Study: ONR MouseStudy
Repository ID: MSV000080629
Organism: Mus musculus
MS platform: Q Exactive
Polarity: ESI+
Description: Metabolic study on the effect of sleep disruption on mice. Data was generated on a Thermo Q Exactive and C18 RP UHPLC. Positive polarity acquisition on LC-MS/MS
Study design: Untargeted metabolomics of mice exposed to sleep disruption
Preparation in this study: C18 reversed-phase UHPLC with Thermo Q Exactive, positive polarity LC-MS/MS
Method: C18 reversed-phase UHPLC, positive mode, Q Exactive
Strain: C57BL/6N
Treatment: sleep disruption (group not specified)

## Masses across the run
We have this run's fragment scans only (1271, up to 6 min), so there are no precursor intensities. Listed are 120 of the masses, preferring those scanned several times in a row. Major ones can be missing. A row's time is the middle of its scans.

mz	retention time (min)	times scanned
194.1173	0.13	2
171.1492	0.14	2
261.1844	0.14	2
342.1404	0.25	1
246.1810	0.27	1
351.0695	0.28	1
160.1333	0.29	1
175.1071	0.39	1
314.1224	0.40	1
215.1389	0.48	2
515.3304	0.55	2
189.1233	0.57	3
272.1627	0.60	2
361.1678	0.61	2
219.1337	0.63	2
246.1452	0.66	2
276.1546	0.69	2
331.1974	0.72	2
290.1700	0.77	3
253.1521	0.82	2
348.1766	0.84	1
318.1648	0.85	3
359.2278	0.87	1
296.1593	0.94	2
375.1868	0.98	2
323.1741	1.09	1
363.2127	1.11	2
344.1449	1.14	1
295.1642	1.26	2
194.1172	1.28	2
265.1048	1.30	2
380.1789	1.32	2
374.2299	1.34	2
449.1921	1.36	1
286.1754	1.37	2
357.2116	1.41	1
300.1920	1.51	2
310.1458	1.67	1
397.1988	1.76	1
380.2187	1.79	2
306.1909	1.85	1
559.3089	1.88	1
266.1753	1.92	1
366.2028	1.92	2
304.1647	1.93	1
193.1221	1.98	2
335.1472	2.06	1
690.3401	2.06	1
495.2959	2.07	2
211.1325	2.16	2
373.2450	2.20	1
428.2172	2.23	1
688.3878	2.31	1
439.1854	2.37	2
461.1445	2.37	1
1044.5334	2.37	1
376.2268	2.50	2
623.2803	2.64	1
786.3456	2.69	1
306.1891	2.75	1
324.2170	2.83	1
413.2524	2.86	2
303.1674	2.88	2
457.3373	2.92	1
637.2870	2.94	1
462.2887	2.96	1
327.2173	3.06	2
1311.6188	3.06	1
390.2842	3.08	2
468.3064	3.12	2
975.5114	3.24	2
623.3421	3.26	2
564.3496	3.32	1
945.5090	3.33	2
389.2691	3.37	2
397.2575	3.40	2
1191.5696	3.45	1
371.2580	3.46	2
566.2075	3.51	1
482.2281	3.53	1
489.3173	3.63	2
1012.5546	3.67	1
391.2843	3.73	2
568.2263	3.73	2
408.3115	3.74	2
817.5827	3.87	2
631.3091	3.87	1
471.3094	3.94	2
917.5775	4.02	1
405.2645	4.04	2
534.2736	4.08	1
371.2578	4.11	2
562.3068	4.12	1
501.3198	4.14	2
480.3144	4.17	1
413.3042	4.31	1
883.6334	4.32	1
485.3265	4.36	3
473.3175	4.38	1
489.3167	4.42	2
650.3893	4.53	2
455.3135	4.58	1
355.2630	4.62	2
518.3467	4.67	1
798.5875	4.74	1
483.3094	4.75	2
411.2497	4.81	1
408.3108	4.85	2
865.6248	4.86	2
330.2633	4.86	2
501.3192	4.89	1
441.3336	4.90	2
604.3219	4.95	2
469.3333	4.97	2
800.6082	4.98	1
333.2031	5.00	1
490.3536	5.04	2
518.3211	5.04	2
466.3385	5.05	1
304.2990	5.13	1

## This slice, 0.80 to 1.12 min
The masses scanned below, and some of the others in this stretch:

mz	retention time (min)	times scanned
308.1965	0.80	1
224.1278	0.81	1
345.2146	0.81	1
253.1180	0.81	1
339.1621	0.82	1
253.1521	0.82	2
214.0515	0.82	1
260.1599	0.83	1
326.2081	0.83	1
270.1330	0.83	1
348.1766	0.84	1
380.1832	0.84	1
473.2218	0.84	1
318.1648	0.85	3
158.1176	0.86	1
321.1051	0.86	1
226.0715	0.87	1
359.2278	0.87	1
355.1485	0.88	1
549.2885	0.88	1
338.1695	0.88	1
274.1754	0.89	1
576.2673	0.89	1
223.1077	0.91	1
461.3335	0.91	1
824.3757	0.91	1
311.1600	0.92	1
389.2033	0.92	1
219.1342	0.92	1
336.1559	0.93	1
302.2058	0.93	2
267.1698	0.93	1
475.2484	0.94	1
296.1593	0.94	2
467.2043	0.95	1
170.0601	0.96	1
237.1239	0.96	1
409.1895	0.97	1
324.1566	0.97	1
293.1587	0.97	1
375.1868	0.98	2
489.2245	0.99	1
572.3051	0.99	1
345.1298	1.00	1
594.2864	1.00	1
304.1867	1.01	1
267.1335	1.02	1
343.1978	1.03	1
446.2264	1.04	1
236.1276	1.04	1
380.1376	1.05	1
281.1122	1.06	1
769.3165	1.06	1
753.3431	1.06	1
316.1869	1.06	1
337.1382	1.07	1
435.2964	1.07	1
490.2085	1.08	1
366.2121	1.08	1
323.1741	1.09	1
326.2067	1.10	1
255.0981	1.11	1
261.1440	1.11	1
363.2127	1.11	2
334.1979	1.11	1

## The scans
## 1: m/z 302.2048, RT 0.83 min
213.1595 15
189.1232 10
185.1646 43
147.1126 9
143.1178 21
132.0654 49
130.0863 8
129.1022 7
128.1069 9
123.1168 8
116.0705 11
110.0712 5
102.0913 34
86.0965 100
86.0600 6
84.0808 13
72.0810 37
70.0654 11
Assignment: C14H28N3O4+; most likely C14H27N3O4 as [M+H]+. No structure assigned.
Peak formulas, by exact mass:
213.1595 = C11H21N2O2+ (loss of C3H7NO2)
189.1232 = C8H17N2O3+
185.1646 = C10H21N2O+
147.1126 = C6H15N2O2+
143.1178 = C7H15N2O+
132.0654 = C5H10NO3+
130.0863 = C6H12NO2+
129.1022 = C6H13N2O+
128.1069 = C7H14NO+
123.1168 = C9H15+
116.0705 = C5H10NO2+
110.0712 = C5H8N3+
102.0913 = C5H12NO+
86.0965 = C5H12N+
86.0600 = C4H8NO+
84.0808 = C5H10N+
72.0810 = C4H10N+
70.0654 = C4H8N+

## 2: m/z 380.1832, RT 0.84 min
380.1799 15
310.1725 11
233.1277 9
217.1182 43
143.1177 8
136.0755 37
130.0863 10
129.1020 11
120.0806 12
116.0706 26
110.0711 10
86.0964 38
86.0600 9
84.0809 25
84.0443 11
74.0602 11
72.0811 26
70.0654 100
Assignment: Tentatively Tyr-Thr-Pro, CC(O)C(NC(=O)C(N)Cc1ccc(O)cc1)C(=O)N1CCCC1C(=O)O or a related isomer (C18H25N3O6, [M+H]+). Likely class: Carboxylic acids and derivatives.
Peak formulas, by exact mass:
380.1799 = precursor
233.1277 = C13H17N2O2+
217.1182 = C9H17N2O4+
143.1177 = C7H15N2O+
136.0755 = C8H10NO+
130.0863 = C6H12NO2+
129.1020 = C6H13N2O+
120.0806 = C8H10N+
116.0706 = C5H10NO2+
110.0711 = C5H8N3+
86.0964 = C5H12N+
86.0600 = C4H8NO+
84.0809 = C5H10N+
84.0443 = C4H6NO+
74.0602 = C3H8NO+
72.0811 = C4H10N+
70.0654 = C4H8N+
Structure candidates for C18H25N3O6 [M+H]+, most likely first:
Tyr-Thr-Pro, CC(O)C(NC(=O)C(N)Cc1ccc(O)cc1)C(=O)N1CCCC1C(=O)O 0.08
Thr-Tyr-Pro, CC(O)C(N)C(=O)NC(Cc1ccc(O)cc1)C(=O)N1CCCC1C(=O)O 0.03
something else 0.89

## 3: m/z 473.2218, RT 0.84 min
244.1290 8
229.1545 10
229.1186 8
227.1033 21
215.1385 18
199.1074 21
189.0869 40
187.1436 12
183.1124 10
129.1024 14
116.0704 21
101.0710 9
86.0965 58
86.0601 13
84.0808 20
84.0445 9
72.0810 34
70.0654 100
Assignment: C20H33N4O9+; most likely C20H32N4O9 as [M+H]+. No structure assigned.
Peak formulas, by exact mass:
244.1290 = C10H18N3O4+
229.1545 = C11H21N2O3+
229.1186 = C10H17N2O4+
227.1033 = C10H15N2O4+
215.1385 = C10H19N2O3+
199.1074 = C9H15N2O3+
189.0869 = C7H13N2O4+
187.1436 = C9H19N2O2+
183.1124 = C9H15N2O2+
129.1024 = C6H13N2O+
116.0704 = C5H10NO2+
101.0710 = C4H9N2O+
86.0965 = C5H12N+
86.0601 = C4H8NO+
84.0808 = C5H10N+
84.0445 = C4H6NO+
72.0810 = C4H10N+
70.0654 = C4H8N+
Structure candidates for C20H32N4O9 [M+H]+, most likely first:
CC(C)C(NC(=O)C(CCC(=O)O)NC(=O)C(CCC(=O)O)NC(=O)C1CCCN1)C(=O)O (in silico) 0.12
something else 0.88

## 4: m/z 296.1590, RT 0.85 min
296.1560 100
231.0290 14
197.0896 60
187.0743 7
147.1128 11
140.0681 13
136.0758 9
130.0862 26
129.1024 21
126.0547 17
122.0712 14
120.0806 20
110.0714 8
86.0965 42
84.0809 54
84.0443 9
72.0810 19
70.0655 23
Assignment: C12H23N3NaO4+; most likely C12H23N3O4 as [M+Na]+. No structure assigned.
Peak formulas, by exact mass:
296.1560 = precursor
197.0896 = C7H14N2NaO3+ (loss of C5H9NO)
147.1128 = C6H15N2O2+
140.0681 = C5H11NNaO2+
136.0758 = C8H10NO+
130.0862 = C6H12NO2+
129.1024 = C6H13N2O+
126.0547 = C6H8NO2+
122.0712 = C6H8N3+
120.0806 = C8H10N+
110.0714 = C5H8N3+
86.0965 = C5H12N+
84.0809 = C5H10N+
84.0443 = C4H6NO+
72.0810 = C4H10N+
70.0655 = C4H8N+

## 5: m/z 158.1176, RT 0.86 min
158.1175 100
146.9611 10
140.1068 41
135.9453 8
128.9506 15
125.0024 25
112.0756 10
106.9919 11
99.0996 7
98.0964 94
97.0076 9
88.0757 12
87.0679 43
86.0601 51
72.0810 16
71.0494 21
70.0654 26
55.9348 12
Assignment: C8H16NO2+; most likely C8H15NO2 as [M+H]+. No structure assigned.
Peak formulas, by exact mass:
158.1175 = precursor
140.1068 = C8H14NO+ (loss of H2O)
112.0756 = C6H10NO+ (loss of C2H6O)
98.0964 = C6H12N+ (loss of C2H4O2)
88.0757 = C4H10NO+ (loss of C4H6O)
86.0601 = C4H8NO+ (loss of C4H8O)
72.0810 = C4H10N+ (loss of C4H6O2)
71.0494 = C4H7O+ (loss of C4H9NO)
70.0654 = C4H8N+ (loss of C4H8O2)

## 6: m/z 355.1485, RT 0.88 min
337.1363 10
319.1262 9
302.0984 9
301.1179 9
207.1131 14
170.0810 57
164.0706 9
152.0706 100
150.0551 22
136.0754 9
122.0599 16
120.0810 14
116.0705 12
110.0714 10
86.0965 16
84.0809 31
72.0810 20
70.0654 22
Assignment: C16H23N2O7+; most likely C16H22N2O7 as [M+H]+. No structure assigned.
Peak formulas, by exact mass:
301.1179 = C16H17N2O4+ (loss of 3 H2O)
207.1131 = C11H15N2O2+
170.0810 = C8H12NO3+
164.0706 = C9H10NO2+
152.0706 = C8H10NO2+
150.0551 = C8H8NO2+
136.0754 = C8H10NO+
122.0599 = C7H8NO+
120.0810 = C8H10N+
116.0705 = C5H10NO2+
86.0965 = C5H12N+
84.0809 = C5H10N+
72.0810 = C4H10N+
70.0654 = C4H8N+

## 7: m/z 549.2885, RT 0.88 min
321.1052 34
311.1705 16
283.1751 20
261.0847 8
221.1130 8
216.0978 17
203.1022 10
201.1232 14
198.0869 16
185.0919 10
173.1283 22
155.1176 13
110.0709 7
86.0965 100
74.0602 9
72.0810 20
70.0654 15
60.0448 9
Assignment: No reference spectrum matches. Formula: undetermined. Low-mass fragments fit 110.0709 C5H8N3+, 86.0965 C5H12N+, 74.0602 C3H8NO+, 72.0810 C4H10N+, 70.0654 C4H8N+, 60.0448 C2H6NO+. Possible markers: 86.0965 (leucine or isoleucine immonium).

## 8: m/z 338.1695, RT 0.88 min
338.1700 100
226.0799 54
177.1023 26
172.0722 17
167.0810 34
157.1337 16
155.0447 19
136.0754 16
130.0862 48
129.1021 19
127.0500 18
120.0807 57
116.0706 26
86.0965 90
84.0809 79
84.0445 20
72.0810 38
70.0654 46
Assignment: C16H24N3O5+; most likely C16H23N3O5 as [M+H]+. No structure assigned.
Peak formulas, by exact mass:
338.1700 = precursor
177.1023 = C10H13N2O+
172.0722 = C6H10N3O3+
167.0810 = C8H11N2O2+
157.1337 = C8H17N2O+
155.0447 = C6H7N2O3+
136.0754 = C8H10NO+
130.0862 = C6H12NO2+
129.1021 = C6H13N2O+
127.0500 = C5H7N2O2+
120.0807 = C8H10N+
116.0706 = C5H10NO2+
86.0965 = C5H12N+
84.0809 = C5H10N+
84.0445 = C4H6NO+
72.0810 = C4H10N+
70.0654 = C4H8N+

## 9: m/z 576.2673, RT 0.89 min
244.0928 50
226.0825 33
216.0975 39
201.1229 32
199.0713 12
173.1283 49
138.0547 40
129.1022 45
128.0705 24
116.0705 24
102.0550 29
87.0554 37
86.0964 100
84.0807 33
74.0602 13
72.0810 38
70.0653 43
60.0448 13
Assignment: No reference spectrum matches. Formula: undetermined. Low-mass fragments fit 116.0705 C5H10NO2+, 102.0550 C4H8NO2+, 87.0554 C3H7N2O+, 86.0964 C5H12N+, 84.0807 C5H10N+, 74.0602 C3H8NO+, 72.0810 C4H10N+, 70.0653 C4H8N+, 60.0448 C2H6NO+. Possible markers: 86.0964 (leucine or isoleucine immonium), 84.0807 (lysine or pipecolate immonium), 70.0653 (proline immonium).

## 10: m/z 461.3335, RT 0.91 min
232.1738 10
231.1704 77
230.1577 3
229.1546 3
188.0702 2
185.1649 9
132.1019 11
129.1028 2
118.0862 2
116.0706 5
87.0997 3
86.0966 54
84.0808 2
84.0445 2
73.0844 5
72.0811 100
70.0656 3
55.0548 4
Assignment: Ion formula C22H45N4O6+; adduct and structure open. Likely class: Carboxylic acids and derivatives.
Peak formulas, by exact mass:
231.1704 = C11H23N2O3+
185.1649 = C10H21N2O+
132.1019 = C6H14NO2+
116.0706 = C5H10NO2+
86.0966 = C5H12N+
72.0811 = C4H10N+

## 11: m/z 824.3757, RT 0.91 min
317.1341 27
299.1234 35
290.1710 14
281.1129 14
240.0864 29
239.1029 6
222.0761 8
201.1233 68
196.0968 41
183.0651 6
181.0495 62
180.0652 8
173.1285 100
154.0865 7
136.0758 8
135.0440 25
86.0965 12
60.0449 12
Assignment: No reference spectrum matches. Formula: undetermined. Low-mass fragments fit 154.0865 C8H12NO2+, 136.0758 C8H10NO+, 86.0965 C5H12N+, 60.0449 C2H6NO+.

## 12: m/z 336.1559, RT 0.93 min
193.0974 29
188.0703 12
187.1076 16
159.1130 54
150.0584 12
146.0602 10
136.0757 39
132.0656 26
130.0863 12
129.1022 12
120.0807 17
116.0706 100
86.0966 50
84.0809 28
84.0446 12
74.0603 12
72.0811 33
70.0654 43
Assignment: C16H22N3O5+; most likely C16H21N3O5 as [M+H]+. No structure assigned. Likely class: Carboxylic acids and derivatives.
Peak formulas, by exact mass:
193.0974 = C10H13N2O2+
188.0703 = C11H10NO2+
187.1076 = C8H15N2O3+
159.1130 = C7H15N2O2+
146.0602 = C9H8NO+
136.0757 = C8H10NO+
132.0656 = C5H10NO3+
130.0863 = C6H12NO2+
129.1022 = C6H13N2O+
120.0807 = C8H10N+
116.0706 = C5H10NO2+
86.0966 = C5H12N+
84.0809 = C5H10N+
84.0446 = C4H6NO+
74.0603 = C3H8NO+
72.0811 = C4H10N+
70.0654 = C4H8N+
Structure candidates for C16H21N3O5 [M+H]+, most likely first:
Gly-Tyr-Pro, NCC(=O)NC(Cc1ccc(O)cc1)C(=O)N1CCCC1C(=O)O 0.14
something else 0.86

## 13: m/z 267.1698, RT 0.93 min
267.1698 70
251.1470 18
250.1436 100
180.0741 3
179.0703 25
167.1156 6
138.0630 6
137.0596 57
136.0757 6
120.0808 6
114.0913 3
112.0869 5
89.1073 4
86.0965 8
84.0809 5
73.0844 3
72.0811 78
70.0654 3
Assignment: [M+H]+ of C14H22N2O3, probably COc1cc(CCC(=O)NCCCCN)ccc1O. Likely class: Phenols.
Peak formulas, by exact mass:
267.1698 = precursor
250.1436 = C14H20NO3+ (loss of NH3)
179.0703 = C10H11O3+ (loss of C4H12N2)
137.0596 = C8H9O2+
136.0757 = C8H10NO+
120.0808 = C8H10N+
89.1073 = C4H13N2+
86.0965 = C5H12N+
84.0809 = C5H10N+
72.0811 = C4H10N+
Structure candidates for C14H22N2O3 [M+H]+, most likely first:
COc1cc(CCC(=O)NCCCCN)ccc1O 0.75
something else 0.25

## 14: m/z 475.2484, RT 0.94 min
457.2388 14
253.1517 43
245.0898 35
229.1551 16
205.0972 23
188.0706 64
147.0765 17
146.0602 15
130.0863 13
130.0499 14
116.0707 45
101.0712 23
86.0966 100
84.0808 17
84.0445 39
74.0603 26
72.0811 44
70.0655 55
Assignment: C19H35N6O8+; most likely C19H34N6O8 as [M+H]+. No structure assigned. Likely class: Polypeptides. A better scan would help confirm this.
Peak formulas, by exact mass:
457.2388 = C19H33N6O7+ (loss of H2O)
229.1551 = C11H21N2O3+
205.0972 = C11H13N2O2+
188.0706 = C11H10NO2+
147.0765 = C5H11N2O3+
146.0602 = C9H8NO+
130.0863 = C6H12NO2+
130.0499 = C5H8NO3+
116.0707 = C5H10NO2+
101.0712 = C4H9N2O+
86.0966 = C5H12N+
84.0808 = C5H10N+
84.0445 = C4H6NO+
74.0603 = C3H8NO+
72.0811 = C4H10N+
70.0655 = C4H8N+
Structure candidates for C19H34N6O8 [M+H]+, most likely first:
CC(C)CC(NC(=O)C(NC(=O)C(CC(N)=O)NC(=O)C(N)CCC(N)=O)C(C)O)C(=O)O (in silico) 0.07
CCC(C)C(NC(=O)C(NC(=O)C(CC(N)=O)NC(=O)C(N)CCC(N)=O)C(C)O)C(=O)O (in silico) 0.03
something else 0.90

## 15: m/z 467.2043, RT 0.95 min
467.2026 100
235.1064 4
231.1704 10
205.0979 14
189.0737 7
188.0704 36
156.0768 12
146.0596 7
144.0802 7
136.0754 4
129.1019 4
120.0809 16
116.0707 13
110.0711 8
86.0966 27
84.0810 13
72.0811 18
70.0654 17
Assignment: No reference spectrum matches. Tentative formulas, best first: C23H32KN4O4+ 0.53. If right, neutral C23H32N4O4, [M+K]+. If C23H32KN4O4+: fragment formulas: 235.1064 C12H15N2O3+, 231.1704 C11H23N2O3+, 188.0704 C11H10NO2+, 156.0768 C6H10N3O2+, 146.0596 C9H8NO+, 144.0802 C10H10N+, 136.0754 C8H10NO+, 129.1019 C6H13N2O+, 120.0809 C8H10N+, 116.0707 C5H10NO2+, 110.0711 C5H8N3+, 86.0966 C5H12N+, 84.0810 C5H10N+, 72.0811 C4H10N+, 70.0654 C4H8N+.

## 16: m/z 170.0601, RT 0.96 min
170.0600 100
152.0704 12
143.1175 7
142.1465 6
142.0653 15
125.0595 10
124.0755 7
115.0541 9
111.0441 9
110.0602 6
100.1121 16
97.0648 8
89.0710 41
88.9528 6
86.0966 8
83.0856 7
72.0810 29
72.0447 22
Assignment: Ion formula C11H8NO+; adduct and structure open. This ion alone may not settle the call.

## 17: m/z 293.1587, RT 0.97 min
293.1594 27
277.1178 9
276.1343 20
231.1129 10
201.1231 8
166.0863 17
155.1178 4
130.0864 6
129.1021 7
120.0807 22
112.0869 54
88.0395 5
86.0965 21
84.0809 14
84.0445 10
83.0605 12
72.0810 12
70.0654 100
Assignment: Ion formula probably C12H22N4NaO3+. This ion alone may not settle the call.
Peak formulas, by exact mass:
293.1594 = precursor
201.1231 = C9H17N2O3+ (loss of C3H5N2Na)
166.0863 = C9H12NO2+
155.1178 = C8H15N2O+
130.0864 = C6H12NO2+
129.1021 = C6H13N2O+
120.0807 = C8H10N+
112.0869 = C5H10N3+
88.0395 = C3H6NO2+
86.0965 = C5H12N+
84.0809 = C5H10N+
84.0445 = C4H6NO+
83.0605 = C4H7N2+
72.0810 = C4H10N+
70.0654 = C4H8N+

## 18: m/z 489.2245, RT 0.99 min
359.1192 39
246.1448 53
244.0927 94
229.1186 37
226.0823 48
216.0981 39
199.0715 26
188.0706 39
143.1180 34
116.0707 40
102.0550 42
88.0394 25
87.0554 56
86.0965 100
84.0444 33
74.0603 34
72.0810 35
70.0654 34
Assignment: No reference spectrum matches. Formula: undetermined. Low-mass fragments fit 143.1180 C7H15N2O+, 116.0707 C5H10NO2+, 102.0550 C4H8NO2+, 88.0394 C3H6NO2+, 87.0554 C3H7N2O+, 86.0965 C5H12N+, 84.0444 C4H6NO+, 74.0603 C3H8NO+, 72.0810 C4H10N+, 70.0654 C4H8N+. Possible markers: 86.0965 (leucine or isoleucine immonium), 84.0444 (glutamate or glutamine fragment), 70.0654 (proline immonium).

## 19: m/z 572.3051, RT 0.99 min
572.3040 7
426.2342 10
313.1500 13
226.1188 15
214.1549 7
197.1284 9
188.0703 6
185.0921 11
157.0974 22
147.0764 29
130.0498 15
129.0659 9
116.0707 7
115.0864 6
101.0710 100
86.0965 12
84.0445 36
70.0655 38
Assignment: C24H42N7O9+; most likely C24H41N7O9 as [M+H]+. No structure assigned. Likely class: Polypeptides.
Peak formulas, by exact mass:
572.3040 = precursor
426.2342 = C19H32N5O6+
226.1188 = C10H16N3O3+
214.1549 = C10H20N3O2+
197.1284 = C10H17N2O2+
188.0703 = C11H10NO2+
185.0921 = C8H13N2O3+
157.0974 = C7H13N2O2+
147.0764 = C5H11N2O3+
130.0498 = C5H8NO3+
129.0659 = C5H9N2O2+
116.0707 = C5H10NO2+
115.0864 = C5H11N2O+
101.0710 = C4H9N2O+
86.0965 = C5H12N+
84.0445 = C4H6NO+
70.0655 = C4H8N+

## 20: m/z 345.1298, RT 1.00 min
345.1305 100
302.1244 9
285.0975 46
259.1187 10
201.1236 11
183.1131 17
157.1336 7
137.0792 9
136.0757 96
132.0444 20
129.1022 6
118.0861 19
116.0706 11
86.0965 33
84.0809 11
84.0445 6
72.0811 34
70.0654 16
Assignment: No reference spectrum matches. Tentative formulas, best first: C14H21N2O8+ 0.66; C15H25N2O3S2+ 0.16; C15H17N6O4+ 0.13. If right, neutral C14H20N2O8, [M+H]+. If C14H21N2O8+: fragments: 302.1244 C13H20NO7+, 285.0975 C13H17O7+, 259.1187 C12H19O6+, 201.1236 C9H17N2O3+, 183.1131 C9H15N2O2+, 157.1336 C8H17N2O+, 136.0757 C8H10NO+, 132.0444 C8H6NO+, 129.1022 C6H13N2O+, 118.0861 C5H12NO2+, 116.0706 C5H10NO2+, 86.0965 C5H12N+, 84.0809 C5H10N+, 84.0445 C4H6NO+, 72.0811 C4H10N+, 70.0654 C4H8N+.

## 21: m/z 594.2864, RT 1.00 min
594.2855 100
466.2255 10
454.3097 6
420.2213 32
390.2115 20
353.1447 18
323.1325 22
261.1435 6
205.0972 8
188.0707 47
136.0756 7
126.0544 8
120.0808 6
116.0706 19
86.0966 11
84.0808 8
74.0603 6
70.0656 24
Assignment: Elutes with scan 19, and together they fit one molecule, C24H41N7O9, as [M+H]+ there and [M+Na]+ here. The ion is then C24H41N7NaO9+.
Peak formulas, by exact mass:
594.2855 = precursor
205.0972 = C11H13N2O2+
188.0707 = C11H10NO2+
136.0756 = C8H10NO+
126.0544 = C6H8NO2+
120.0808 = C8H10N+
116.0706 = C5H10NO2+
86.0966 = C5H12N+
84.0808 = C5H10N+
74.0603 = C3H8NO+
70.0656 = C4H8N+

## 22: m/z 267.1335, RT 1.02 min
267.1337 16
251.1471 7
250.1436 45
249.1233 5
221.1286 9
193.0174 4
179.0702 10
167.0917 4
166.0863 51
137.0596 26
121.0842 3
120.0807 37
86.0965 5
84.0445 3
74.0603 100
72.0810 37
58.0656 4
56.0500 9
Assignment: Likely H-Thr-Phe-OH, CC(O)C(N)C(=O)NC(Cc1ccccc1)C(=O)O or a close isomer (C13H18N2O4, [M+H]+). Likely class: Carboxylic acids and derivatives.
Peak formulas, by exact mass:
267.1337 = precursor
249.1233 = C13H17N2O3+ (loss of H2O)
221.1286 = C12H17N2O2+ (loss of CH2O2)
179.0702 = C10H11O3+ (loss of C3H8N2O)
166.0863 = C9H12NO2+
137.0596 = C8H9O2+
120.0807 = C8H10N+
86.0965 = C5H12N+
74.0603 = C3H8NO+
72.0810 = C4H10N+
56.0500 = C3H6N+

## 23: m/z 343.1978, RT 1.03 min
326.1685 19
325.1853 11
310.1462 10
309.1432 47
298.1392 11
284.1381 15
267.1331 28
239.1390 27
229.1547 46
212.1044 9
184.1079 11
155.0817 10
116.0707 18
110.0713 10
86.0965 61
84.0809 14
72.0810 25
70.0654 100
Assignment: Tentatively Asn-Pro-Ile, CCC(C)C(NC(=O)C1CCCN1C(=O)C(N)CC(N)=O)C(=O)O or a related isomer (C15H26N4O5, [M+H]+).
Peak formulas, by exact mass:
325.1853 = C15H25N4O4+ (loss of H2O)
298.1392 = C13H20N3O5+ (loss of C2H7N)
284.1381 = C13H20N2O5+•
267.1331 = C13H19N2O4+ (loss of C2H8N2O)
239.1390 = C12H19N2O3+
229.1547 = C11H21N2O3+
184.1079 = C8H14N3O2+
155.0817 = C7H11N2O2+
116.0707 = C5H10NO2+
110.0713 = C5H8N3+
86.0965 = C5H12N+
84.0809 = C5H10N+
72.0810 = C4H10N+
70.0654 = C4H8N+
Structure candidates for C15H26N4O5 [M+H]+, most likely first:
Asn-Pro-Ile, CCC(C)C(NC(=O)C1CCCN1C(=O)C(N)CC(N)=O)C(=O)O 0.14
Asn-Pro-Leu, CC(C)CC(NC(=O)C1CCCN1C(=O)C(N)CC(N)=O)C(=O)O 0.08
something else 0.78

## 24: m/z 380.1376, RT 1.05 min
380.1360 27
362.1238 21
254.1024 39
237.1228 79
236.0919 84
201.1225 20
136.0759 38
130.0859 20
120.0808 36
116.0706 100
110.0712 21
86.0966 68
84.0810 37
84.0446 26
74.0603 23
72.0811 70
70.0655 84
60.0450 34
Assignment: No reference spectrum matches. Formula: undetermined. Low-mass fragments fit 136.0759 C8H10NO+, 120.0808 C8H10N+, 116.0706 C5H10NO2+, 86.0966 C5H12N+, 84.0810 C5H10N+, 84.0446 C4H6NO+, 74.0603 C3H8NO+, 72.0811 C4H10N+, 70.0655 C4H8N+, 60.0450 C2H6NO+. Possible markers: 136.0759 (tyrosine immonium), 120.0808 (phenylalanine immonium), 86.0966 (leucine or isoleucine immonium).

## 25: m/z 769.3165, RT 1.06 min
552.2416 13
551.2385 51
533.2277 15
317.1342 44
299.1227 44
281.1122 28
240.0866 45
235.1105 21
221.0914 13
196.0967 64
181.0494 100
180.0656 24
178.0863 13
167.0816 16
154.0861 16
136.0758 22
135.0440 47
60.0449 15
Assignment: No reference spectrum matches. Formula: undetermined. Low-mass fragments fit 136.0758 C8H10NO+, 60.0449 C2H6NO+. Possible markers: 136.0758 (tyrosine immonium).

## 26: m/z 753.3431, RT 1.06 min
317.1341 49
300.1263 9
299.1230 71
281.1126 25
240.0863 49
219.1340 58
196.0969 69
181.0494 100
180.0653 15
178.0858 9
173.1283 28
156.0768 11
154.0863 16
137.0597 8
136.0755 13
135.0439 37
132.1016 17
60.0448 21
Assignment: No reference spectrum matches. Formula: undetermined. Low-mass fragments fit 60.0448 C2H6NO+.

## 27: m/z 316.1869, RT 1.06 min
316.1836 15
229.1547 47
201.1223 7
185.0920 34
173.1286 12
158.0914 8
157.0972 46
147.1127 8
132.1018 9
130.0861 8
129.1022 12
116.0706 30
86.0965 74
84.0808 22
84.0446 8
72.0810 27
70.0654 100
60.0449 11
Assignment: Tentatively Ser-Pro-Ile, CCC(C)C(NC(=O)C1CCCN1C(=O)C(N)CO)C(=O)O or a related isomer (C14H25N3O5, [M+H]+).
Peak formulas, by exact mass:
316.1836 = precursor
229.1547 = C11H21N2O3+ (loss of C3H5NO2)
201.1223 = C9H17N2O3+
185.0920 = C8H13N2O3+
173.1286 = C8H17N2O2+
158.0914 = C6H12N3O2+
157.0972 = C7H13N2O2+
147.1127 = C6H15N2O2+
132.1018 = C6H14NO2+
130.0861 = C6H12NO2+
129.1022 = C6H13N2O+
116.0706 = C5H10NO2+
86.0965 = C5H12N+
84.0808 = C5H10N+
84.0446 = C4H6NO+
72.0810 = C4H10N+
70.0654 = C4H8N+
60.0449 = C2H6NO+

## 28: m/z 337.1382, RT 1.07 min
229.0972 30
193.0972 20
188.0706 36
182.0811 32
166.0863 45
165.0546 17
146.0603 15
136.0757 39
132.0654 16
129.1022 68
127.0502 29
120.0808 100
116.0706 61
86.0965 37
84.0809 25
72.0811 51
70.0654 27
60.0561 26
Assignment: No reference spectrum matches. Tentative formulas, best first: C16H21N2O6+ 0.53. If right, neutral C16H20N2O6, [M+H]+. If C16H21N2O6+: peaks explained: 229.0972 C13H13N2O2+, 193.0972 C10H13N2O2+, 188.0706 C11H10NO2+, 182.0811 C9H12NO3+, 166.0863 C9H12NO2+, 165.0546 C9H9O3+, 146.0603 C9H8NO+, 136.0757 C8H10NO+, 132.0654 C5H10NO3+, 129.1022 C6H13N2O+, 127.0502 C5H7N2O2+, 120.0808 C8H10N+, 116.0706 C5H10NO2+, 86.0965 C5H12N+, 84.0809 C5H10N+, 72.0811 C4H10N+, 70.0654 C4H8N+.

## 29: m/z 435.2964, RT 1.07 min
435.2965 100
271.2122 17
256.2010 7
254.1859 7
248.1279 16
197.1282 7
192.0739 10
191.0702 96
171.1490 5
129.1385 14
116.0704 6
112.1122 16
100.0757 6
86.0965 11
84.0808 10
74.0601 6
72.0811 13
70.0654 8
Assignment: Ion formula probably C23H39N4O4+. A better scan would help confirm this.
Peak formulas, by exact mass:
435.2965 = precursor
271.2122 = C13H27N4O2+
256.2010 = C13H26N3O2+
254.1859 = C13H24N3O2+
248.1279 = C14H18NO3+
197.1282 = C10H17N2O2+
191.0702 = C11H11O3+
171.1490 = C9H19N2O+
129.1385 = C7H17N2+
116.0704 = C5H10NO2+
112.1122 = C7H14N+
100.0757 = C5H10NO+
86.0965 = C5H12N+
84.0808 = C5H10N+
74.0601 = C3H8NO+
72.0811 = C4H10N+
70.0654 = C4H8N+

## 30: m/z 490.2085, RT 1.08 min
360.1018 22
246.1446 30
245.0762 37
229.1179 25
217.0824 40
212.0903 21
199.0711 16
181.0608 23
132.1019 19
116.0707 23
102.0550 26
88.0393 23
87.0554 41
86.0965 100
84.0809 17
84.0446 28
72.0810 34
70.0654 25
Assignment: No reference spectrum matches. Formula: undetermined. Low-mass fragments fit 116.0707 C5H10NO2+, 102.0550 C4H8NO2+, 88.0393 C3H6NO2+, 87.0554 C3H7N2O+, 86.0965 C5H12N+, 84.0809 C5H10N+, 84.0446 C4H6NO+, 72.0810 C4H10N+, 70.0654 C4H8N+. Possible markers: 86.0965 (leucine or isoleucine immonium), 84.0809 (lysine or pipecolate immonium), 84.0446 (glutamate or glutamine fragment).

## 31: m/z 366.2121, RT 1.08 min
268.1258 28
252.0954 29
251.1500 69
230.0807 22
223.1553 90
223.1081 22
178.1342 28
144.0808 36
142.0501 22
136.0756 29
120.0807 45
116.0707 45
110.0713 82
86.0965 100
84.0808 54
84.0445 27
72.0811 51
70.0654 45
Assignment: Tentatively CC(C)CC(N)C(=O)NC(Cc1cnc[nH]1)C(=O)N1CCCC1C(=O)O or a related isomer (C17H27N5O4, [M+H]+). A better scan would help confirm this.
Peak formulas, by exact mass:
251.1500 = C12H19N4O2+
223.1553 = C11H19N4O+
223.1081 = C11H15N2O3+
178.1342 = C10H16N3+
144.0808 = C10H10N+
142.0501 = C6H8NO3+
136.0756 = C8H10NO+
120.0807 = C8H10N+
116.0707 = C5H10NO2+
110.0713 = C5H8N3+
86.0965 = C5H12N+
84.0808 = C5H10N+
84.0445 = C4H6NO+
72.0811 = C4H10N+
70.0654 = C4H8N+
Structure candidates for C17H27N5O4 [M+H]+, most likely first:
CC(C)CC(N)C(=O)NC(Cc1cnc[nH]1)C(=O)N1CCCC1C(=O)O 0.04
CC(C)CC(NC(=O)C(N)Cc1cnc[nH]1)C(=O)N1CCCC1C(=O)O 0.04
CCC(C)C(NC(=O)C(N)Cc1cnc[nH]1)C(=O)N1CCCC1C(=O)O 0.03
something else 0.89

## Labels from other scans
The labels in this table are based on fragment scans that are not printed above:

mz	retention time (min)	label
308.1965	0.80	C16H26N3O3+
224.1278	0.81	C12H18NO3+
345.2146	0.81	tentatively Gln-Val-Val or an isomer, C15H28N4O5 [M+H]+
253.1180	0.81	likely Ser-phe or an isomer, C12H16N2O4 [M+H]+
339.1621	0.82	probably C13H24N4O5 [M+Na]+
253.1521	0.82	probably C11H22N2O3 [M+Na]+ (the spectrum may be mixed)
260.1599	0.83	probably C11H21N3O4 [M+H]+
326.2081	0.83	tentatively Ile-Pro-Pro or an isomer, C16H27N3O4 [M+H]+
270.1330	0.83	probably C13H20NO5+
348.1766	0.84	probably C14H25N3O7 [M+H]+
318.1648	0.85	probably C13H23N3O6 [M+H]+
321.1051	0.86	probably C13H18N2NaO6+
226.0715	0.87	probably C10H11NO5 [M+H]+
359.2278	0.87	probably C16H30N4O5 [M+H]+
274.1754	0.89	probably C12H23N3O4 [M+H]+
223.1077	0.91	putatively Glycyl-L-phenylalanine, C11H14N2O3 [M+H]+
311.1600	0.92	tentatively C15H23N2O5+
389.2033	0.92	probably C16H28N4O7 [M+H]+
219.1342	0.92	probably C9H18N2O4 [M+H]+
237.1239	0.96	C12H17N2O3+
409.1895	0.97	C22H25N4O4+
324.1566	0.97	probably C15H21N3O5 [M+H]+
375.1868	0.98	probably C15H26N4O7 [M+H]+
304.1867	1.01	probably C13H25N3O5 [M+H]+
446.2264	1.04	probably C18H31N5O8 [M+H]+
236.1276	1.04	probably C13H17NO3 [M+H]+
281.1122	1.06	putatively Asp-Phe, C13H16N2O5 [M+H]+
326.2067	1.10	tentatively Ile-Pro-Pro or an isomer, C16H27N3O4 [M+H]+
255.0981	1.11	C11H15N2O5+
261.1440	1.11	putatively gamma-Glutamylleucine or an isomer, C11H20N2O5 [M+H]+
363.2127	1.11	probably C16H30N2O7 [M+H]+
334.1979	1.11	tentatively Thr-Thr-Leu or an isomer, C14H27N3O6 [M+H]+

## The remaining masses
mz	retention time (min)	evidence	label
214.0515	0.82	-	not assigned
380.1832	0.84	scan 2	tentatively Tyr-Thr-Pro or an isomer, C18H25N3O6 [M+H]+
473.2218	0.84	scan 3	probably C20H32N4O9 [M+H]+
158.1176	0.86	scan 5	probably C8H15NO2 [M+H]+
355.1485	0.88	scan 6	probably C16H22N2O7 [M+H]+
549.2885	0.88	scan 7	not assigned
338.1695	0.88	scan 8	probably C16H23N3O5 [M+H]+
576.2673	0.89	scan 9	not assigned
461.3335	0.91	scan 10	C22H45N4O6+
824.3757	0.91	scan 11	not assigned
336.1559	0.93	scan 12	probably C16H21N3O5 [M+H]+
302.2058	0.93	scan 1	probably C14H27N3O4 [M+H]+
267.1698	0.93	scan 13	likely COc1cc(CCC(=O)NCCCCN)ccc1O, C14H22N2O3 [M+H]+
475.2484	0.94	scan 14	probably C19H34N6O8 [M+H]+
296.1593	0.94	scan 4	probably C12H23N3O4 [M+Na]+
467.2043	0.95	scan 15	not assigned
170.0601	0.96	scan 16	probably C11H8NO+
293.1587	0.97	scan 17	tentatively C12H22N4NaO3+
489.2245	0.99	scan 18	not assigned
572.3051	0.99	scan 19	probably C24H41N7O9 [M+H]+
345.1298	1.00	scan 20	not assigned
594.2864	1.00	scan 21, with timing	probably [M+Na]+ of the molecule that gives 572.3051 (C24H41N7O9)
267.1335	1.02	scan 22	likely H-Thr-Phe-OH or an isomer, C13H18N2O4 [M+H]+
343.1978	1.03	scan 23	tentatively Asn-Pro-Ile or an isomer, C15H26N4O5 [M+H]+
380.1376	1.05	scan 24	not assigned
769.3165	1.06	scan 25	not assigned
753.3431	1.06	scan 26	not assigned
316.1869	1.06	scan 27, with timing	tentatively Ser-Pro-Ile or an isomer, C14H25N3O5 [M+H]+, though it may just be [M+H-H2O]+ of the molecule that gives 334.1979 (tentatively Thr-Thr-Leu or an isomer)
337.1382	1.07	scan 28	not assigned
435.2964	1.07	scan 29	tentatively C23H39N4O4+
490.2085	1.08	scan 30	not assigned
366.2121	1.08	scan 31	tentatively CC(C)CC(N)C(=O)NC(Cc1cnc[nH]1)C(=O)N1CCCC1C(=O)O or an isomer, C17H27N5O4 [M+H]+
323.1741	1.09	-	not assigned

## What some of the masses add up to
- At 0.99 min, 2 masses probably come from one molecule, C24H41N7O9: 572.3051 [M+H]+ and 594.2864 [M+Na]+.